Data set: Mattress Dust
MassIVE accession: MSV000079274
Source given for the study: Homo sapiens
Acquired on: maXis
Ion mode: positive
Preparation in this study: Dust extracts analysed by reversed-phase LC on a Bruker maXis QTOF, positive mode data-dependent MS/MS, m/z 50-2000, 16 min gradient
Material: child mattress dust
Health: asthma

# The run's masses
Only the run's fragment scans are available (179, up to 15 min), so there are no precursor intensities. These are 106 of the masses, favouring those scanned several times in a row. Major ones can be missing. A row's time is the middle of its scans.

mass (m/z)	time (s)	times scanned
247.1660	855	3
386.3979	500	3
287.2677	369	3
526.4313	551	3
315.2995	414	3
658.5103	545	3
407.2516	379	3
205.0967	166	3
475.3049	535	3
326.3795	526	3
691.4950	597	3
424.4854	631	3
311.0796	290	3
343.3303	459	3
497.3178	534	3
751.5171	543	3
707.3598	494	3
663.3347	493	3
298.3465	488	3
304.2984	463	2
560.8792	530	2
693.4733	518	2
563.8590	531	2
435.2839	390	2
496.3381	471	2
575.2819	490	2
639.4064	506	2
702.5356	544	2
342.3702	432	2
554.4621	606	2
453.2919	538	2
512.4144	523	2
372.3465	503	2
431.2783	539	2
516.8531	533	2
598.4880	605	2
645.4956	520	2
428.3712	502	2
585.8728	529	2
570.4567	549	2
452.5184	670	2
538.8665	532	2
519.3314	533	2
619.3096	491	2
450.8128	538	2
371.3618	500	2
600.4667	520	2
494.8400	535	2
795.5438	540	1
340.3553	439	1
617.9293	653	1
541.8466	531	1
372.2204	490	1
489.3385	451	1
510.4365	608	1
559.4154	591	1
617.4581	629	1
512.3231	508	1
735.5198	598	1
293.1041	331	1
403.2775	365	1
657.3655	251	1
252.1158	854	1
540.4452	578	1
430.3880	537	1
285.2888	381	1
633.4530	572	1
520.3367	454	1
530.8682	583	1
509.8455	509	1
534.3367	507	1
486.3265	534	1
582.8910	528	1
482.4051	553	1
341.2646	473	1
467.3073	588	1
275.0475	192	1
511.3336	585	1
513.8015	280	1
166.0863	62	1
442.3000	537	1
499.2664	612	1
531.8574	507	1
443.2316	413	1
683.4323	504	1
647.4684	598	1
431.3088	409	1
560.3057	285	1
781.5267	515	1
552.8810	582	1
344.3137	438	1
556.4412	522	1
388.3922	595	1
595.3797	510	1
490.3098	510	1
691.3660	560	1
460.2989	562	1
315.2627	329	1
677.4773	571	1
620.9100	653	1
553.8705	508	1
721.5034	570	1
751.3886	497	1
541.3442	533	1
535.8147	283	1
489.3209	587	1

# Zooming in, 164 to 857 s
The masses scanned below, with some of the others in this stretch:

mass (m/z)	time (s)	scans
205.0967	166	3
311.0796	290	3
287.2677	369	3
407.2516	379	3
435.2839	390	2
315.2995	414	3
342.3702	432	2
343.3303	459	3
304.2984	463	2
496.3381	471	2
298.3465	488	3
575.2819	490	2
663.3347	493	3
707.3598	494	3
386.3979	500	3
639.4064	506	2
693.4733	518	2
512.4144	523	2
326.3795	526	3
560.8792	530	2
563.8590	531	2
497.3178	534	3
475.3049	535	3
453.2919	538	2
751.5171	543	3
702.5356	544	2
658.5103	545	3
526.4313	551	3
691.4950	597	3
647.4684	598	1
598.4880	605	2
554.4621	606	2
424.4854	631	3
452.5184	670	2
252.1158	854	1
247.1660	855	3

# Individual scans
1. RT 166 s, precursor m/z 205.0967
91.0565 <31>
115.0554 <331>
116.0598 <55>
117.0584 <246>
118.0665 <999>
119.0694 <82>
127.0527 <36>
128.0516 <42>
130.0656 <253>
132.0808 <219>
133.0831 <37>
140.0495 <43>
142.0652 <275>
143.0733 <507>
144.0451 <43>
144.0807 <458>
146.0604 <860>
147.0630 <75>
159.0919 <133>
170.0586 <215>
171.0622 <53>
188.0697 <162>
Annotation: [M+H]+ of Tryptophan (C11H12N2O2); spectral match. NC(Cc1c[nH]c2ccccc12)C(=O)O.
Peak assignments: m/z 188.0697 C11H10NO2+ (loss of NH3); m/z 170.0586 C11H8NO+ (loss of H2O + NH3); m/z 159.0919 C10H11N2+ tryptophan immonium; m/z 146.0604 C9H8NO+ (loss of C2H5NO); m/z 144.0807 C10H10N+ (loss of CH3NO2); m/z 142.0652 C10H8N+ (loss of CH5NO2); m/z 132.0808 C9H10N+ (*Cc1c[nH]c2ccccc12); m/z 130.0656 C9H8N+ indolylmethyl (quinolinium); m/z 127.0527 C10H7+ (loss of CH6N2O2); m/z 118.0665 C8H8N+ (*c1c[nH]c2ccccc12); m/z 115.0554 C9H7+ (loss of C2H6N2O2)

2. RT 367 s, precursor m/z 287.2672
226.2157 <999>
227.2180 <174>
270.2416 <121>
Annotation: Ion C16H35N2O2+, likely [M+H]+ of C16H34N2O2; structure open. Confidence 0.99.
Candidates for C16H34N2O2 [M+H]+, with the chance of each: N-[2-(2-hydroxyethylamino)ethyl]dodecanamide, CCCCCCCCCCCC(=O)NCCNCCO 0.47; N-(2-aminoethyl)-N-(2-hydroxyethyl)dodecanamide, CCCCCCCCCCCC(=O)N(CCN)CCO 0.05; other 0.48
Peak assignments: m/z 270.2416 C16H32NO2+ (loss of NH3); m/z 226.2157 C14H28NO+ (loss of C2H7NO)

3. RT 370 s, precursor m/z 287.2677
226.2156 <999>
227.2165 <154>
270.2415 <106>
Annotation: Ion C16H35N2O2+, likely [M+H]+ of C16H34N2O2; structure open. Confidence 0.99.
Candidates for C16H34N2O2 [M+H]+, with the chance of each: N-[2-(2-hydroxyethylamino)ethyl]dodecanamide, CCCCCCCCCCCC(=O)NCCNCCO 0.47; N-(2-aminoethyl)-N-(2-hydroxyethyl)dodecanamide, CCCCCCCCCCCC(=O)N(CCN)CCO 0.05; other 0.48
Peak assignments: m/z 270.2415 C16H32NO2+ (loss of NH3); m/z 226.2156 C14H28NO+ (loss of C2H7NO)

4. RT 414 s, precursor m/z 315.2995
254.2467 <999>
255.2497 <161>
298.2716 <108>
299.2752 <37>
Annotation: Ion C18H39N2O2+, likely [M+H]+ of C18H38N2O2; structure open. Confidence 0.99.
Peak assignments: m/z 298.2716 C18H36NO2+ (loss of NH3); m/z 254.2467 C16H32NO+ (loss of C2H7NO)

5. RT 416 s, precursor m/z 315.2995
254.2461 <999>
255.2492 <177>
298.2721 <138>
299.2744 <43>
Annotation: Ion C18H39N2O2+, likely [M+H]+ of C18H38N2O2; structure open. Confidence 0.99.
Peak assignments: m/z 298.2721 C18H36NO2+ (loss of NH3); m/z 254.2461 C16H32NO+ (loss of C2H7NO)

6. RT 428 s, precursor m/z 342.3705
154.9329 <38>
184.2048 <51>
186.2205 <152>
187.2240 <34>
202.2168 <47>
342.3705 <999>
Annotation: Ion C22H48NO+, likely [M]+ of C22H48NO; structure open. Confidence 0.92.
Candidates for C22H48NO [M]+, with the chance of each: CCCCCCCCCC[N+](C)(C)CCCCCCCCCCO (in silico) 0.18; decyl-(2-hydroxydecyl)-dimethylazanium, CCCCCCCCCC[N+](C)(C)CC(O)CCCCCCCC 0.07; other 0.75
Peak assignments: m/z 342.3705 precursor; m/z 202.2168 C12H28NO+; m/z 186.2205 C12H28N+; m/z 184.2048 C12H26N+

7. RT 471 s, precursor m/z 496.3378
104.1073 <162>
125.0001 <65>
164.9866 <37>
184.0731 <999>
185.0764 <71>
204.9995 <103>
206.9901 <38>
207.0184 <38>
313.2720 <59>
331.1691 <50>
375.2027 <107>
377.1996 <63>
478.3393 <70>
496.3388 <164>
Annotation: [M+H]+ of LPC 16:0, C24H50NO7P (rule-based lipid annotation).
Peak assignments: m/z 496.3388 precursor; m/z 313.2720 C19H37O3+; m/z 184.0731 C5H15NO4P+; m/z 125.0001 C2H6O4P+; m/z 104.1073 C5H14NO+

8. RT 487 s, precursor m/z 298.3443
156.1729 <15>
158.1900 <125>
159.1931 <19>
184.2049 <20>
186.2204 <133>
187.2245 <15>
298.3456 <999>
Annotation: Composition C20H44N+; not identified further. Confidence 1.00. Likely class: Organonitrogen compounds.
Peak assignments: m/z 298.3456 precursor; m/z 186.2204 C12H28N+; m/z 184.2049 C12H26N+; m/z 158.1900 C10H24N+; m/z 156.1729 C10H22N+

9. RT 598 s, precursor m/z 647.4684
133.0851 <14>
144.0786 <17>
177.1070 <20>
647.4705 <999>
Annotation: Ion C33H68NaO10+, likely [M+Na]+ of C33H68O10; structure open. A better scan would help confirm this. Confidence 0.72.
Candidates for C33H68O10 [M+Na]+, with the chance of each: CCCCCCCCCCCCCCCOCCOCCOCCOCCOCCOCCOCCOCCOCCO 0.17; CCCCCCCCCCCCOCC(C)OCC(C)OCC(C)OCCOCCOCCOCCOCCOCCO 0.07; CCCCCCCCCCCCCOCCOCCOCCOCCOCCOCCOCCOCCOCCOCC 0.06; other 0.70

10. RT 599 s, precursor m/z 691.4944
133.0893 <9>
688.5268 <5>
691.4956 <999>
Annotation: Ion formula probably C35H72NaO11+. Another ion of the same compound would help confirm this.

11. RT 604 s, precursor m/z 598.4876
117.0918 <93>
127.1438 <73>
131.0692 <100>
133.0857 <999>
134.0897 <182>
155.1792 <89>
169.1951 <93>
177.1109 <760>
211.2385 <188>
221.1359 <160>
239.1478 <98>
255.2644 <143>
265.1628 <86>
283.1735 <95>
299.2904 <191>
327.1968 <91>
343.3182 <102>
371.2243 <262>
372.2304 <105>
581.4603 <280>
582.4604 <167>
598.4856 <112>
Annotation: Tentatively CCCCCCCCCCCCCCCOCCOCCOCCOCCOCCOCCOCCOCCO or a related isomer (C31H64O9, [M+NH4]+). Confidence 0.51.
Candidates for C31H64O9 [M+NH4]+, with the chance of each: CCCCCCCCCCCCCCCOCCOCCOCCOCCOCCOCCOCCOCCO 0.41; other 0.59
Peak assignments: m/z 598.4856 precursor; m/z 582.4604 C30H64NO9+ (loss of CH4); m/z 581.4603 C31H65O9+ (loss of NH3); m/z 371.2243 C16H35O9+; m/z 283.1735 C12H27O7+; m/z 265.1628 C12H25O6+; m/z 239.1478 C10H23O6+; m/z 169.1951 C12H25+; m/z 155.1792 C11H23+; m/z 131.0692 C6H11O3+; m/z 117.0918 C6H13O2+

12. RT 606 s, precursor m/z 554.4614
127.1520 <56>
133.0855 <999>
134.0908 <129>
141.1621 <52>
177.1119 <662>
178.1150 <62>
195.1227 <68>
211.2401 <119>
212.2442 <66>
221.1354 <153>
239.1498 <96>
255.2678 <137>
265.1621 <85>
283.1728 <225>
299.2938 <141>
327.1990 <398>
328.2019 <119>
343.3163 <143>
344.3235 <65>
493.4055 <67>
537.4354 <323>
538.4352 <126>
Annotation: Tentatively CCCCCCCCCCCCCCCOCCOCCOCCOCCOCCOCCOCCO or a related isomer (C29H60O8, [M+NH4]+). Confidence 0.54. Likely class: Organooxygen compounds.
Peak assignments: m/z 538.4352 C28H60NO8+ (loss of CH4); m/z 537.4354 C29H61O8+ (loss of NH3); m/z 493.4055 C27H57O7+ (loss of C2H7NO); m/z 327.1990 C14H31O8+; m/z 299.2938 C19H39O2+; m/z 283.1728 C12H27O7+; m/z 265.1621 C12H25O6+; m/z 255.2678 C17H35O+; m/z 239.1498 C10H23O6+; m/z 211.2401 C15H31+; m/z 195.1227 C8H19O5+; m/z 141.1621 C10H21+

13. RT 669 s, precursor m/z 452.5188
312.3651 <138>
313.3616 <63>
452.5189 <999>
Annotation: Tentatively tris-decyl(methyl)azanium, CCCCCCCCCC[N+](C)(CCCCCCCCCC)CCCCCCCCCC or a related isomer (C31H66N, [M]+). A better scan would help confirm this. Confidence 0.54.
Peak assignments: m/z 452.5189 precursor; m/z 312.3651 C21H46N+

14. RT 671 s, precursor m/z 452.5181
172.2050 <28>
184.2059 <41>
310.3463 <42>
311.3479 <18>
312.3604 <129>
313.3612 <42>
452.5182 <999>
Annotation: Tentatively tris-decyl(methyl)azanium, CCCCCCCCCC[N+](C)(CCCCCCCCCC)CCCCCCCCCC or a related isomer (C31H66N, [M]+). Confidence 0.59. Likely class: Organonitrogen compounds.
Peak assignments: m/z 452.5182 precursor; m/z 312.3604 C21H46N+; m/z 310.3463 C21H44N+; m/z 184.2059 C12H26N+; m/z 172.2050 C11H26N+

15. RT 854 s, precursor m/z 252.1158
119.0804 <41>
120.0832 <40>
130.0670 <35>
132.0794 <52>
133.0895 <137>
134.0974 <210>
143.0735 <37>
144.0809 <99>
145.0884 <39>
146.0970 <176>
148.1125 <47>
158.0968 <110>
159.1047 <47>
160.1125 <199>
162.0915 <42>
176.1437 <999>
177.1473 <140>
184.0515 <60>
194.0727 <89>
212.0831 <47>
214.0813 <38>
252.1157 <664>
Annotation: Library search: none. Candidate ion formulas, none certain: C12H18N3OS+ 0.31. Fragments with one fitting formula: 158.0968 C11H12N+.

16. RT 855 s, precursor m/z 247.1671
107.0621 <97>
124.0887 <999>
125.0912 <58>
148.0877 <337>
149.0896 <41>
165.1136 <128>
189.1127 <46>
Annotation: Ion formula probably C12H19N6+. Confidence 0.74.
Peak assignments: m/z 189.1127 C10H13N4+ (loss of C2H6N2); m/z 165.1136 C8H13N4+ (loss of C4H6N2); m/z 148.0877 C8H10N3+ (loss of C4H9N3); m/z 124.0887 C6H10N3+; m/z 107.0621 C6H7N2+

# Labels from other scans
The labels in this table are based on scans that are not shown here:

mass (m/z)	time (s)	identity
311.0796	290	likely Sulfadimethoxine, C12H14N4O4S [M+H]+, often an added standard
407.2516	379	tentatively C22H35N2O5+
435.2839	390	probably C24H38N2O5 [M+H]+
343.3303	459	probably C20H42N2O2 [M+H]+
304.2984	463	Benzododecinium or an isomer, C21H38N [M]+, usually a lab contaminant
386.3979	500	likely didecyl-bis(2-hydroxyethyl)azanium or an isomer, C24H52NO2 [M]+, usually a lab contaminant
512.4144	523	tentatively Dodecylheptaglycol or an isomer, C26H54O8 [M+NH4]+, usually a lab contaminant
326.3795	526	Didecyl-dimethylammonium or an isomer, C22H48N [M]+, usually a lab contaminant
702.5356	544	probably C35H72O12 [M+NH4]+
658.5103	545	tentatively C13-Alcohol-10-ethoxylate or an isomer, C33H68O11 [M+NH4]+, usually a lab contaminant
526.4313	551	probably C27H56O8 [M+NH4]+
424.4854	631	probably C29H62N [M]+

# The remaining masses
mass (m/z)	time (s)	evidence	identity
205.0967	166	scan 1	putatively Tryptophan, C11H12N2O2 [M+H]+
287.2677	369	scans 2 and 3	probably C16H34N2O2 [M+H]+
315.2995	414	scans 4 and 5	probably C18H38N2O2 [M+H]+
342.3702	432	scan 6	probably C22H48NO [M]+
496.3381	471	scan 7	LPC 16:0, C24H50NO7P [M+H]+
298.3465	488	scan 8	C20H44N+
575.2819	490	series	probably a PEG-type polymer or detergent, in a series with steps of C2H4O
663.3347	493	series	probably a PEG-type polymer or detergent, in a series with steps of C2H4O
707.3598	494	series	probably a PEG-type polymer or detergent, in a series with steps of C2H4O
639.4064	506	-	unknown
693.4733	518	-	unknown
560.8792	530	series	probably a PEG-type polymer or detergent, in a series with steps of C2H4O
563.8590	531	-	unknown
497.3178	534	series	probably a PEG-type polymer or detergent, in a series with steps of C2H4O
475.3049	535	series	probably a PEG-type polymer or detergent, in a series with steps of C2H4O
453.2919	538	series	probably a PEG-type polymer or detergent, in a series with steps of C2H4O
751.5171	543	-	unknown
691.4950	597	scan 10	tentatively C35H72NaO11+
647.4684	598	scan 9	probably C33H68O10 [M+Na]+
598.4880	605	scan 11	tentatively CCCCCCCCCCCCCCCOCCOCCOCCOCCOCCOCCOCCOCCO or an isomer, C31H64O9 [M+NH4]+, usually a lab contaminant
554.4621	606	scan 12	tentatively CCCCCCCCCCCCCCCOCCOCCOCCOCCOCCOCCOCCO or an isomer, C29H60O8 [M+NH4]+, usually a lab contaminant
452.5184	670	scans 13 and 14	tentatively tris-decyl(methyl)azanium or an isomer, C31H66N [M]+, usually a lab contaminant
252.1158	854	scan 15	unknown
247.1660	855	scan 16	tentatively C12H19N6+